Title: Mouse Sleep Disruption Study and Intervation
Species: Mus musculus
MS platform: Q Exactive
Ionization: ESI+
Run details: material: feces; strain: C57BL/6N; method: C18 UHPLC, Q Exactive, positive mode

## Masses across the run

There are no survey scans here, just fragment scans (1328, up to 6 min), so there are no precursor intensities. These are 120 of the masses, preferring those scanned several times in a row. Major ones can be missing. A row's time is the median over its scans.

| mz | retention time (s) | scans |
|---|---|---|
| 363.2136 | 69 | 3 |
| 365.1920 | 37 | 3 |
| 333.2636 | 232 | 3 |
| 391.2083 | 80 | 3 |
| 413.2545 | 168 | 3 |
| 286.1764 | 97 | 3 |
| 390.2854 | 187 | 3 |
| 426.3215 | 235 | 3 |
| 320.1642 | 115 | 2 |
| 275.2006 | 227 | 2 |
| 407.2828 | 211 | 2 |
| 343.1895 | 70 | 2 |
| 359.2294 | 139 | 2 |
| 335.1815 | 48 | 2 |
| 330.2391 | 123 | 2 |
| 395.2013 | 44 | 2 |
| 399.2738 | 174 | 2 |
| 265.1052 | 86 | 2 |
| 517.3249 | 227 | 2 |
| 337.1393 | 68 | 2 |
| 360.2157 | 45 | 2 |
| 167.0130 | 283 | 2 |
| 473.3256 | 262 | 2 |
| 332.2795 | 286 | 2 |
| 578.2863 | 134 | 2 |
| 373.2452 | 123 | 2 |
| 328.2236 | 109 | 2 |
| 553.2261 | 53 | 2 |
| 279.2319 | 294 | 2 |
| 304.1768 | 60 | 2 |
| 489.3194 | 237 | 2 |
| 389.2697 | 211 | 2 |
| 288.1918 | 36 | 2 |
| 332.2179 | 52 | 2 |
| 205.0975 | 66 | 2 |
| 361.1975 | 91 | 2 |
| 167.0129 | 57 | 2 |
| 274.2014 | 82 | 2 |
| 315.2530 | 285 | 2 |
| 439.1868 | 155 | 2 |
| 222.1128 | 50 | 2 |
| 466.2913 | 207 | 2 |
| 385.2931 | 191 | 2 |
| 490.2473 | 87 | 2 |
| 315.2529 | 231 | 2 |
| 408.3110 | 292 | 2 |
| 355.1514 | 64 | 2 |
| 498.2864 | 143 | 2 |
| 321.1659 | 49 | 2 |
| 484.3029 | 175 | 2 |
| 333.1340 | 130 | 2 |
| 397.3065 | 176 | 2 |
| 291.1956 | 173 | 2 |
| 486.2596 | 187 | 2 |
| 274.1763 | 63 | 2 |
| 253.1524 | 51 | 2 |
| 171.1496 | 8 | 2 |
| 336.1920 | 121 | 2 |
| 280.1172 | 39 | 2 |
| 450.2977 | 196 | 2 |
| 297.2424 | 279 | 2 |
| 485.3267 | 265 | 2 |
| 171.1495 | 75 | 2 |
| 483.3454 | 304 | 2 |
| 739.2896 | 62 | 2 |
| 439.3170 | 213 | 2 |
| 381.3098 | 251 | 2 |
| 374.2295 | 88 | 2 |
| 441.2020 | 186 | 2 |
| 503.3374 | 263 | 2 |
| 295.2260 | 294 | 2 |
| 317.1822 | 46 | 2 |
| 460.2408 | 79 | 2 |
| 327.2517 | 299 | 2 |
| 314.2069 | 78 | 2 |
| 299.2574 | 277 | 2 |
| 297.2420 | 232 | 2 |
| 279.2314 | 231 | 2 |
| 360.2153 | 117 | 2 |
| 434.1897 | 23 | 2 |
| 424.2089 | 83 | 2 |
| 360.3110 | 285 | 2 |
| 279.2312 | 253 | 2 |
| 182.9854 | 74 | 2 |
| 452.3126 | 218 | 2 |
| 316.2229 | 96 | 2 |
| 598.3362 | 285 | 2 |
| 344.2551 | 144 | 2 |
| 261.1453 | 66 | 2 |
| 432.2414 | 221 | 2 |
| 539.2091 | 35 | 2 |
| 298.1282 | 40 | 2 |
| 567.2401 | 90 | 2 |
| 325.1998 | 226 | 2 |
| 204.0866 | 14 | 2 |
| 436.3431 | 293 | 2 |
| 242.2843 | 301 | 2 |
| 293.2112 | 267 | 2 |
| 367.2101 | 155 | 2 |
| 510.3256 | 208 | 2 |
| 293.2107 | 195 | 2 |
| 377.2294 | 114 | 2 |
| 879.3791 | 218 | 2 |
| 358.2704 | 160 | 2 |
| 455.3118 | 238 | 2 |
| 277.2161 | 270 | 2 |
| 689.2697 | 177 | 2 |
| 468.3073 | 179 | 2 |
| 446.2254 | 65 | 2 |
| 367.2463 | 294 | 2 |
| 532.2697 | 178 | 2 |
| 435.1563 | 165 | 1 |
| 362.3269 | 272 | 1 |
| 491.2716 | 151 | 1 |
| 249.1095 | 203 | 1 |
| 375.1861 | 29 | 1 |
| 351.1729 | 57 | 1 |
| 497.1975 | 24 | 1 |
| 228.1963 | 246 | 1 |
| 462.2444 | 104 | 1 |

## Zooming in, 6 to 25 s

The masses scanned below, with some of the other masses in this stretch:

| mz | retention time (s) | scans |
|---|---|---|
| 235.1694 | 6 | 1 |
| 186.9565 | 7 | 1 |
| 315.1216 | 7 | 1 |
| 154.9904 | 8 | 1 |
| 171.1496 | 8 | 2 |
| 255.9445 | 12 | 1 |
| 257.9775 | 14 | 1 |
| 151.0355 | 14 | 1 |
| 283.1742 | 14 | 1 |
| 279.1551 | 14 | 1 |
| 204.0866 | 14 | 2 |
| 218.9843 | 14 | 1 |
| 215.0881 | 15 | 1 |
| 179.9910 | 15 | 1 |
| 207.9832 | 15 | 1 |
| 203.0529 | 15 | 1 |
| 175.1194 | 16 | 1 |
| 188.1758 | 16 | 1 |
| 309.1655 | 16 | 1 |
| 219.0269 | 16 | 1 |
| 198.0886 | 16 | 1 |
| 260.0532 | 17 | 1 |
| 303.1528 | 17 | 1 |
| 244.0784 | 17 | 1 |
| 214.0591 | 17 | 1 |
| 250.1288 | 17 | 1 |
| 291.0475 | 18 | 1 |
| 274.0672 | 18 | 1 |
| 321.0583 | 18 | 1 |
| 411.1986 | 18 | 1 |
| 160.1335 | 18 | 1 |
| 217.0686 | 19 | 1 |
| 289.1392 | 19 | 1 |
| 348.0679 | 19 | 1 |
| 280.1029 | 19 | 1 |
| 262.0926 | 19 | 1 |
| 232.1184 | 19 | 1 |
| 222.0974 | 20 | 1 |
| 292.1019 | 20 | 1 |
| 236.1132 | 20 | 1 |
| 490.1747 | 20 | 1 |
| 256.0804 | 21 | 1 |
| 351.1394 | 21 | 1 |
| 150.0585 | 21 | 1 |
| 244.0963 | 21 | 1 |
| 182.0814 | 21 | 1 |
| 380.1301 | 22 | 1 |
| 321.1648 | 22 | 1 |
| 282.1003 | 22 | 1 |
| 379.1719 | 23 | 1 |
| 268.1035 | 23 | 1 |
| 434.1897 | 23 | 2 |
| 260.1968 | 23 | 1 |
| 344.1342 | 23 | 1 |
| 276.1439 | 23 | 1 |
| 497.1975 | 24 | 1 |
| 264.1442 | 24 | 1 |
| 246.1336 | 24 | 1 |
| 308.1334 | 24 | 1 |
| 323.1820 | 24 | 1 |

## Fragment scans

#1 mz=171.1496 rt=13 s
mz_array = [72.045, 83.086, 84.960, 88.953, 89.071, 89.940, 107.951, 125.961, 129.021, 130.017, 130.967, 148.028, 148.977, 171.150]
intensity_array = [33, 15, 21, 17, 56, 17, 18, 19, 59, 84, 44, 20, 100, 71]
Composition C9H19N2O+; not identified further. A better scan would help confirm this. Much of the strong signal is not assigned to this ion.

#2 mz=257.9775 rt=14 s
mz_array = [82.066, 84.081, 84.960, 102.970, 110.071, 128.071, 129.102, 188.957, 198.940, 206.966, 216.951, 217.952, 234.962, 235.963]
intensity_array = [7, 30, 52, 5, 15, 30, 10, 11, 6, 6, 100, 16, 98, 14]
Reads as inorganic or metal-containing ion. Estimated probability 0.80.

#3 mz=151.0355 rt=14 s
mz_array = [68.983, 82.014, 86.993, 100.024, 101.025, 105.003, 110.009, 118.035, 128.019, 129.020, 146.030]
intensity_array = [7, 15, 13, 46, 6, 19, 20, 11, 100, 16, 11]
Probably not a sample metabolite as such: magnesium adduct ion, MgC5H7N2O2+. Estimated probability 0.79.

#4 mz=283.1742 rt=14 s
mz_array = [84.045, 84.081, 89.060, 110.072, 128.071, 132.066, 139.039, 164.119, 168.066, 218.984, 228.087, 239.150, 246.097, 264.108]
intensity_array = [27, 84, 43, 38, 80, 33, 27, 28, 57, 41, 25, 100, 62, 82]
By mass alone: 132.066 C5H10NO3+, 89.060 C4H9O2+, 84.081 C5H10N+, 84.045 C4H6NO+. Commonly read as 89.060 (polyethylene glycol unit), 84.081 (lysine or pipecolate immonium), 84.045 (glutamate or glutamine fragment), though other structures fit. Formula: undetermined. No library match.

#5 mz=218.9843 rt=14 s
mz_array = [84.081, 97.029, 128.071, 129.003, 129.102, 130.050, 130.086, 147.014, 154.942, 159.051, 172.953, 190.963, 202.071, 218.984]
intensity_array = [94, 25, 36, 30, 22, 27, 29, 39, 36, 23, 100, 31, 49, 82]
Ion formula probably C7H4N2NaO3S+. This spectrum alone may not be enough to confirm it. Much of the strong signal is not assigned to this ion.

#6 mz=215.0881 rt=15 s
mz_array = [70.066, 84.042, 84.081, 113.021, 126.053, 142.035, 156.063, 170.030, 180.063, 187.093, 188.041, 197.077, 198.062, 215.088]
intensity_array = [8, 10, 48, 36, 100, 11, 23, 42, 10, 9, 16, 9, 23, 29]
Mass differences fit NH3 to 198.062, C2H7N to 170.030. Formula: undetermined. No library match.

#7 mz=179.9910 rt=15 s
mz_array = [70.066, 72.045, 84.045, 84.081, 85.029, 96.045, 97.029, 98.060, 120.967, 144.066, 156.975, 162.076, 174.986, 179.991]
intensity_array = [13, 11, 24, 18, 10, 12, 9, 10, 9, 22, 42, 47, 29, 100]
Ion formula probably C5H3NNaO5+. Possibly formed in the source. Much of the strong signal is not assigned to this ion.

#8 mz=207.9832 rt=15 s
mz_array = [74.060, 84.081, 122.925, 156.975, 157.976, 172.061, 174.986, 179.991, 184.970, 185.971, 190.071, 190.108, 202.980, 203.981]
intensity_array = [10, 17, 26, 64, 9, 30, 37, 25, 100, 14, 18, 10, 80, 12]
Formula: undetermined. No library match.

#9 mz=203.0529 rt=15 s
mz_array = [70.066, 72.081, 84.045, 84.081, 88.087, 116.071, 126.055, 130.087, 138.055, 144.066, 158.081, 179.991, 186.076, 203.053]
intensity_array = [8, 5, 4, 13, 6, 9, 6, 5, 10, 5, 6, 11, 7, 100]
By mass alone: 84.045 C4H6NO+. Commonly read as 84.045 (glutamate or glutamine fragment), though other structures fit. Formula: undetermined. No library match.

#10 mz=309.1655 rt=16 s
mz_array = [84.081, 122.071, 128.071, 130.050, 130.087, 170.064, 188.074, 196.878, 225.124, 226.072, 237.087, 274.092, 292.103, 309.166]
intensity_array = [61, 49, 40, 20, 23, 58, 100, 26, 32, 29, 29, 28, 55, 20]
Composition C12H25N2O7+; not identified further. A better scan would help confirm this.

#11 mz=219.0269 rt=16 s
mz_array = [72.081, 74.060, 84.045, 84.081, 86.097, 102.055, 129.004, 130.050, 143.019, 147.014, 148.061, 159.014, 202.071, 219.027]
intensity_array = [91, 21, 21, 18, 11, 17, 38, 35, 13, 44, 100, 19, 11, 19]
By mass alone: 130.050 C5H8NO3+, 102.055 C4H8NO2+, 84.045 C4H6NO+, 74.060 C3H8NO+. Commonly read as 84.045 (glutamate or glutamine fragment), though other structures fit. Formula: undetermined. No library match.

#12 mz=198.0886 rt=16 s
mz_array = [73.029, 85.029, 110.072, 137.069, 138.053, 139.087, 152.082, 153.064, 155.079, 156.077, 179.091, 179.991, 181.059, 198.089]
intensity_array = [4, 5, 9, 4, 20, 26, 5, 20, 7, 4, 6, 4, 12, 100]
Ion formula probably C8H12N3O3+.

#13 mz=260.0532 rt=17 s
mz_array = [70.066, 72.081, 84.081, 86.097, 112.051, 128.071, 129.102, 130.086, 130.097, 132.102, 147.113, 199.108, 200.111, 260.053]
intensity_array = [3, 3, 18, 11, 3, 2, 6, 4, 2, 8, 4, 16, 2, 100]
Ion formula probably C8H15KNO6+. Another ion of the same compound would help confirm this. Estimated probability 0.53.
Annotated peaks:
  m/z 70.066 C4H8N+ (C4H7KO6 lost)
  m/z 72.081 C4H10N+ (C4H5KO6 lost)
  m/z 84.081 C5H10N+ (C3H5KO6 lost)
  m/z 86.097 C5H12N+ (C3H3KO6 lost)
  m/z 128.071 C6H10NO2+ (C2H5KO4 lost)
  m/z 130.086 C6H12NO2+ (C2H3KO4 lost)
  m/z 132.102 C6H14NO2+ (C2HKO4 lost)
  m/z 260.053 C8H15KNO6+ precursor

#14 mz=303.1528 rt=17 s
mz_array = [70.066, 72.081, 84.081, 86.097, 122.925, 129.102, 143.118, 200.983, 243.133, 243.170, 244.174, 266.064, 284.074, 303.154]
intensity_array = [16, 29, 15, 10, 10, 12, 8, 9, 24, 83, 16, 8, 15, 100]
By mass alone: 86.097 C5H12N+, 84.081 C5H10N+, 72.081 C4H10N+, 70.066 C4H8N+. Commonly read as 84.081 (lysine or pipecolate immonium), 70.066 (proline immonium), though other structures fit. Formula: undetermined. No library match.

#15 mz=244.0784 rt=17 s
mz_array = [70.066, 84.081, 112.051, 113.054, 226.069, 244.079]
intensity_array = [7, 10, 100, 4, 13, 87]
Likely formula C8H15NO6 ([M+Na]+, ion C8H15NNaO6+).

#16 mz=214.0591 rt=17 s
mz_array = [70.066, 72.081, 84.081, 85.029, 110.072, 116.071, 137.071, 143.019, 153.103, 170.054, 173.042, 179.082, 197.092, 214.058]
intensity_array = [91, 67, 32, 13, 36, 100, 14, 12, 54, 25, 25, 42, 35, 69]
Ion formula probably C6H13KN3O3+. A better scan would help confirm this. Estimated probability 0.74.
Structure candidates for C6H13N3O3 [M+K]+, most likely first:
  Citrulline, NC(=O)NCCCC(N)C(=O)O: 0.27
  other: 0.73
Annotated peaks:
  m/z 70.066 C4H8N+ (C2H5KN2O3 lost)
  m/z 72.081 C4H10N+ (C2H3KN2O3 lost)
  m/z 84.081 C5H10N+ (CH3KN2O3 lost)
  m/z 85.029 C4H5O2+ (C2H8KN3O lost)
  m/z 110.072 C5H8N3+
  m/z 116.071 C5H10NO2+ (CH3KN2O lost)
  m/z 214.058 C6H13KN3O3+ precursor

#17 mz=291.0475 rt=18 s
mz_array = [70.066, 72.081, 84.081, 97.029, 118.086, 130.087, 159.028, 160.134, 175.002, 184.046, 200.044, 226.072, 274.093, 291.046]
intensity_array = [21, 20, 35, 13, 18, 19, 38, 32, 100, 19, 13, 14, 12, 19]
By mass alone: 84.081 C5H10N+, 72.081 C4H10N+, 70.066 C4H8N+. Commonly read as 84.081 (lysine or pipecolate immonium), 70.066 (proline immonium), though other structures fit. Formula: undetermined. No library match.

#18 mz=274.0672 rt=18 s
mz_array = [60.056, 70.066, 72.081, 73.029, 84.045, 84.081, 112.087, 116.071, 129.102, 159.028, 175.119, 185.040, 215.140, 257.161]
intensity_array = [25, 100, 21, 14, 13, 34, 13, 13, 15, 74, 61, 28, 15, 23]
By mass alone: 116.071 C5H10NO2+, 84.081 C5H10N+, 84.045 C4H6NO+, 73.029 C3H5O2+, 72.081 C4H10N+, 70.066 C4H8N+. Commonly read as 84.081 (lysine or pipecolate immonium), 70.066 (proline immonium), though other structures fit. Formula: undetermined. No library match.

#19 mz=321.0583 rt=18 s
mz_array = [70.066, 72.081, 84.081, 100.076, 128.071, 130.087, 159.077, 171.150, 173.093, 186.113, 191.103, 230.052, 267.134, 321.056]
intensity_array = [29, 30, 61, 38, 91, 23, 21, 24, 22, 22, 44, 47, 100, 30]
By mass alone: 159.077 C6H11N2O3+, 130.087 C6H12NO2+, 84.081 C5H10N+, 72.081 C4H10N+, 70.066 C4H8N+. Commonly read as 84.081 (lysine or pipecolate immonium), 70.066 (proline immonium), though other structures fit. Formula: undetermined. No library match.

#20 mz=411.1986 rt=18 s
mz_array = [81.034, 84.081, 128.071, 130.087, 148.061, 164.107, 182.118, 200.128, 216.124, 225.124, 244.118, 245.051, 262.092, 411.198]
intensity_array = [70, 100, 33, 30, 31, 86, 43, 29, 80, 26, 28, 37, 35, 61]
By mass alone: 84.081 C5H10N+, 81.034 C5H5O+. Commonly read as 84.081 (lysine or pipecolate immonium), though other structures fit. Candidate ion formulas, none certain: C16H31N2O10+ 0.40. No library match.

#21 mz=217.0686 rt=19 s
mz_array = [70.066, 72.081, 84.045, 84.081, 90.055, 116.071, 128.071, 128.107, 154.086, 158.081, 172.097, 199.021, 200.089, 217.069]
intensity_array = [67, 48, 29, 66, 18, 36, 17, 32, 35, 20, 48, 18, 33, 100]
By mass alone: 84.045 C4H6NO+, 70.066 C4H8N+. Commonly read as 84.045 (glutamate or glutamine fragment), 70.066 (proline immonium), though other structures fit. Formula: undetermined. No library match.

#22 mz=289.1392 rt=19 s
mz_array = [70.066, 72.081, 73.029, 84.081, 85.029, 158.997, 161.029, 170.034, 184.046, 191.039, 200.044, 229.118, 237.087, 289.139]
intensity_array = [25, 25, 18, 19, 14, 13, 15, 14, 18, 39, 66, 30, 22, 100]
Ion formula probably C12H21N2O6+. A better scan would help confirm this.

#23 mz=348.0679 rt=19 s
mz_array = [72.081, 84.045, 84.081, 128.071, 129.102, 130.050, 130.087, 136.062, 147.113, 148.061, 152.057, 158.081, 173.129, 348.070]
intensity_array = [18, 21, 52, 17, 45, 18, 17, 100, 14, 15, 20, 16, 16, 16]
By mass alone: 147.113 C6H15N2O2+, 130.087 C6H12NO2+, 130.050 C5H8NO3+, 84.081 C5H10N+, 84.045 C4H6NO+, 72.081 C4H10N+. Commonly read as 84.081 (lysine or pipecolate immonium), 84.045 (glutamate or glutamine fragment), though other structures fit. Formula: undetermined. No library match.

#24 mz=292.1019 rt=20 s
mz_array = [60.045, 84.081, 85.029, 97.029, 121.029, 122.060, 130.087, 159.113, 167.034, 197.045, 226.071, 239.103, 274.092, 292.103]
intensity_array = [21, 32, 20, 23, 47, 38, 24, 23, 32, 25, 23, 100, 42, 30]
Composition C11H18NO8+; not identified further. Estimated probability 0.93.
Annotated peaks:
  m/z 60.045 C2H6NO+
  m/z 84.081 C5H10N+
  m/z 85.029 C4H5O2+
  m/z 97.029 C5H5O2+ (C6H13NO6 lost)
  m/z 121.029 C7H5O2+
  m/z 122.060 C7H8NO+ (C4H10O7 lost)
  m/z 130.087 C6H12NO2+ (C5H6O6 lost)
  m/z 167.034 C8H7O4+
  m/z 197.045 C9H9O5+
  m/z 226.071 C10H12NO5+
  m/z 274.092 C11H16NO7+ (H2O lost)
  m/z 292.103 C11H18NO8+ precursor

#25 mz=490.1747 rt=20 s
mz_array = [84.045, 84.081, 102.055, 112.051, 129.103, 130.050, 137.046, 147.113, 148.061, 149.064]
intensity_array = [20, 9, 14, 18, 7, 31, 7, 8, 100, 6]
Probably not a sample metabolite as such: magnesium adduct ion, MgC17H30N4O11+. Estimated probability 0.56.

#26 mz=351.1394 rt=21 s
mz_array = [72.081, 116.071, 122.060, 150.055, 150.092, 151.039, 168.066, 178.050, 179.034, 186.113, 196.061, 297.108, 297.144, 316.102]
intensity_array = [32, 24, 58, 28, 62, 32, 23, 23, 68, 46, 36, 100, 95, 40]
Likely formula C13H22N2O9 ([M+H]+, ion C13H23N2O9+). Estimated probability 0.83.
Annotated peaks:
  m/z 72.081 C4H10N+
  m/z 116.071 C5H10NO2+
  m/z 122.060 C7H8NO+
  m/z 150.055 C8H8NO2+
  m/z 150.092 C9H12NO+
  m/z 151.039 C8H7O3+
  m/z 168.066 C8H10NO3+ (C5H13NO6 lost)
  m/z 178.050 C9H8NO3+
  m/z 179.034 C9H7O4+
  m/z 186.113 C9H16NO3+ (C4H7NO6 lost)
  m/z 297.108 C13H17N2O6+ (3 H2O lost)
  m/z 316.102 C13H18NO8+ (H2O + NH3 lost)

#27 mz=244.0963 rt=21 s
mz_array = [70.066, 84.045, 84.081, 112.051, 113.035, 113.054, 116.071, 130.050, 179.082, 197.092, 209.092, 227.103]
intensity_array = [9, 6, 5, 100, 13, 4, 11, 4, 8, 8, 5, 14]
By mass alone: 116.071 C5H10NO2+, 84.045 C4H6NO+, 70.066 C4H8N+. Formula: undetermined. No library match.

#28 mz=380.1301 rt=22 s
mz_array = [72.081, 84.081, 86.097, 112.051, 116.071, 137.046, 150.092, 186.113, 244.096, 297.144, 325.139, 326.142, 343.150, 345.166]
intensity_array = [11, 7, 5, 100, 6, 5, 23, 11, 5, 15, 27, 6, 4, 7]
By mass alone: 116.071 C5H10NO2+, 84.081 C5H10N+, 72.081 C4H10N+. Candidate ion formulas, none certain: C13H22N3O10+ 0.17. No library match.

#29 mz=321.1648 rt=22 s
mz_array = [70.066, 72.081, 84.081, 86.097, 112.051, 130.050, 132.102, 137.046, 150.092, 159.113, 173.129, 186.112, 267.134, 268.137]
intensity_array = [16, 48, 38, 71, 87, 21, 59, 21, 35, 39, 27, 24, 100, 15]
Likely formula C13H24N2O7 ([M+H]+, ion C13H25N2O7+). A better scan would help confirm this. Estimated probability 0.88.
Annotated peaks:
  m/z 70.066 C4H8N+
  m/z 72.081 C4H10N+
  m/z 84.081 C5H10N+
  m/z 86.097 C5H12N+
  m/z 130.050 C5H8NO3+ (C8H17NO4 lost)
  m/z 132.102 C6H14NO2+ (C7H11NO5 lost)
  m/z 150.092 C9H12NO+
  m/z 159.113 C7H15N2O2+ (C6H10O5 lost)
  m/z 173.129 C8H17N2O2+ (C5H8O5 lost)
  m/z 186.112 C9H16NO3+ (C4H9NO4 lost)
  m/z 267.134 C13H19N2O4+ (3 H2O lost)

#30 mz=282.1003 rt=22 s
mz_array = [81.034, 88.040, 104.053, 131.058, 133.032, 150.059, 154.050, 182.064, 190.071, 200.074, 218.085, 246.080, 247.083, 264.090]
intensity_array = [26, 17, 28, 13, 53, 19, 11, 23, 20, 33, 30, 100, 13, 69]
Likely formula C10H19NO6S ([M+H]+, ion C10H20NO6S+). Estimated probability 0.86.
Structure candidates for C10H19NO6S [M+H]+, most likely first:
  CSCCC(NCC(=O)C(O)C(O)CO)C(=O)O: 0.12
  other: 0.88
Annotated peaks:
  m/z 81.034 C5H5O+
  m/z 88.040 C3H6NO2+ (C7H14O4S lost)
  m/z 104.053 C4H10NS+ (C6H10O6 lost)
  m/z 133.032 C5H9O2S+ (C5H11NO4 lost)
  m/z 150.059 C5H12NO2S+ (C5H8O4 lost)
  m/z 154.050 C7H8NO3+
  m/z 182.064 C9H12NOS+
  m/z 190.071 C7H12NO5+ (C3H8OS lost)
  m/z 200.074 C9H14NO2S+
  m/z 218.085 C9H16NO3S+ (CH2O2 + H2O lost)
  m/z 246.080 C10H16NO4S+ (2 H2O lost)
  m/z 264.090 C10H18NO5S+ (H2O lost)

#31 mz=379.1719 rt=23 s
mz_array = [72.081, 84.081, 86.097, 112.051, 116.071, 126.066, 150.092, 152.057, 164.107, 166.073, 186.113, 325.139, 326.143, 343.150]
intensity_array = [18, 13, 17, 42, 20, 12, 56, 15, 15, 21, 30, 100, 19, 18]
Likely formula C15H26N2O9 ([M+H]+, ion C15H27N2O9+). Estimated probability 0.82.
Structure candidates for C15H26N2O9 [M+H]+, most likely first:
  CC(C)C(NCC1(O)OCC(O)C1O)C(=O)NC(CCC(=O)O)C(=O)O (in silico): 0.17
  other: 0.83
Annotated peaks:
  m/z 72.081 C4H10N+
  m/z 84.081 C5H10N+
  m/z 86.097 C5H12N+
  m/z 116.071 C5H10NO2+
  m/z 150.092 C9H12NO+
  m/z 164.107 C10H14NO+
  m/z 186.113 C9H16NO3+ (C6H11NO6 lost)
  m/z 325.139 C15H21N2O6+ (3 H2O lost)
  m/z 343.150 C15H23N2O7+ (2 H2O lost)

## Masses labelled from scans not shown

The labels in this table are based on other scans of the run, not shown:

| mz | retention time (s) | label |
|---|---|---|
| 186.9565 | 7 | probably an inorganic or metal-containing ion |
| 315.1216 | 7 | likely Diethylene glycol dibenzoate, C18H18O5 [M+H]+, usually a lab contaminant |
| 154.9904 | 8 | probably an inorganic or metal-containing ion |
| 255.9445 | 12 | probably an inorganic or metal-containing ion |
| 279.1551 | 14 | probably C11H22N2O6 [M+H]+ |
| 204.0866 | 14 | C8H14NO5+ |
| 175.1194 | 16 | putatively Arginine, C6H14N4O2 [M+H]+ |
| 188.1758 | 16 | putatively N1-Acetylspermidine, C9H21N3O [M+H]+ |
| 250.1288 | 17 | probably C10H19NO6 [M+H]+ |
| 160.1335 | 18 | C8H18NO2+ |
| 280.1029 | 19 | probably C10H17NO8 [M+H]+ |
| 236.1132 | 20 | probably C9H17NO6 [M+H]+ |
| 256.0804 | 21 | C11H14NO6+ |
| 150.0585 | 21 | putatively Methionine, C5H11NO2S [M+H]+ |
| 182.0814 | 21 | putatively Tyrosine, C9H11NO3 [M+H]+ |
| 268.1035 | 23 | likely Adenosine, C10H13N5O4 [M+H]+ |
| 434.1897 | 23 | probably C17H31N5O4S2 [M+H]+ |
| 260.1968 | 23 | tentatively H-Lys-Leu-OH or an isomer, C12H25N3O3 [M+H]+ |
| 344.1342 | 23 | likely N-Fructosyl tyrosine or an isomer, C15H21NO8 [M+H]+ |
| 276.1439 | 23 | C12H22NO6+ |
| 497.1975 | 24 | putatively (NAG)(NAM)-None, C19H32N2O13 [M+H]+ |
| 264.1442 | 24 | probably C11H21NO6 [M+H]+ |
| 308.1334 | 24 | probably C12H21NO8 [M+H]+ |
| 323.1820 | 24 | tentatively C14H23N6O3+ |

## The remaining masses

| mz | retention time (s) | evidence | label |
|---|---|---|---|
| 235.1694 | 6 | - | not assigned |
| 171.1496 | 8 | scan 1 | probably C9H19N2O+ (the spectrum may be mixed) |
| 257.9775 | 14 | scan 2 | probably an inorganic or metal-containing ion |
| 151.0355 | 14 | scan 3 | probably a magnesium adduct ion |
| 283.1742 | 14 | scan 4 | not assigned |
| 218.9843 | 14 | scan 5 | tentatively C7H4N2NaO3S+ (the spectrum may be mixed) |
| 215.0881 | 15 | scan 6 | not assigned |
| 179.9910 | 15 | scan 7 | tentatively C5H3NNaO5+ (the spectrum may be mixed) |
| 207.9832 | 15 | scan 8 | not assigned |
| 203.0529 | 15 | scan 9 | not assigned |
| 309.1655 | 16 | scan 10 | probably C12H25N2O7+ |
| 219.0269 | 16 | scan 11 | not assigned |
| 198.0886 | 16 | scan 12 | tentatively C8H12N3O3+ |
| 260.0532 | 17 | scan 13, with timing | probably [M+K]+ of the molecule that gives 244.0784 (C8H15NO6) |
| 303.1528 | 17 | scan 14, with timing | probably [M+H-H2O]+ of the molecule that gives 321.1648 (C13H24N2O7) |
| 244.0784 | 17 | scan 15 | probably C8H15NO6 [M+Na]+ |
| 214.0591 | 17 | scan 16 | tentatively C6H13KN3O3+ |
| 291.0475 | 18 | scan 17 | not assigned |
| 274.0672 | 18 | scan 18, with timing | probably [M+K]+ of the molecule that gives 236.1132 (C9H17NO6) |
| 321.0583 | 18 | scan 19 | not assigned |
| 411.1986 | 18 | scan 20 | not assigned |
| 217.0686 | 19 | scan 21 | not assigned |
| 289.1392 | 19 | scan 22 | tentatively C12H21N2O6+ |
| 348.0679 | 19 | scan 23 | not assigned |
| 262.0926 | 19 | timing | probably [M+H-H2O]+ of the molecule that gives 280.1029 (C10H17NO8) |
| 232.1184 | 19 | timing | probably [M+H-H2O]+ of the molecule that gives 250.1288 (C10H19NO6) |
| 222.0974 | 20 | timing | probably [M+H]+ of the molecule that gives 244.0784 (C8H15NO6) |
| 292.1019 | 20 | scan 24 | C11H18NO8+ |
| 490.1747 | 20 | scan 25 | probably a magnesium adduct ion |
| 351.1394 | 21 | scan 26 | probably C13H22N2O9 [M+H]+ |
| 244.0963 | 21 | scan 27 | not assigned |
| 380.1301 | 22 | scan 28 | not assigned |
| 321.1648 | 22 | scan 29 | probably C13H24N2O7 [M+H]+ |
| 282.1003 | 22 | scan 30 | probably C10H19NO6S [M+H]+ |
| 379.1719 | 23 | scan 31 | probably C15H26N2O9 [M+H]+ |
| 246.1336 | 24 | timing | probably [M+H-H2O]+ of the molecule that gives 264.1442 (C11H21NO6) |

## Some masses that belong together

- At 17 s, 3 masses probably come from one molecule, C8H15NO6: 244.0784 [M+Na]+, 222.0974 [M+H]+ and 260.0532 [M+K]+.
- At 17 s, 2 masses probably come from one molecule, C10H19NO6: 250.1288 [M+H]+ and 232.1184 [M+H-H2O]+.
- At 19 s, 2 masses probably come from one molecule, C10H17NO8: 280.1029 [M+H]+ and 262.0926 [M+H-H2O]+.
- At 20 s, 2 masses probably come from one molecule, C9H17NO6: 236.1132 [M+H]+ and 274.0672 [M+K]+.
- At 22 s, 2 masses probably come from one molecule, C13H24N2O7: 321.1648 [M+H]+ and 303.1528 [M+H-H2O]+.
- At 24 s, 2 masses probably come from one molecule, C11H21NO6: 264.1442 [M+H]+ and 246.1336 [M+H-H2O]+.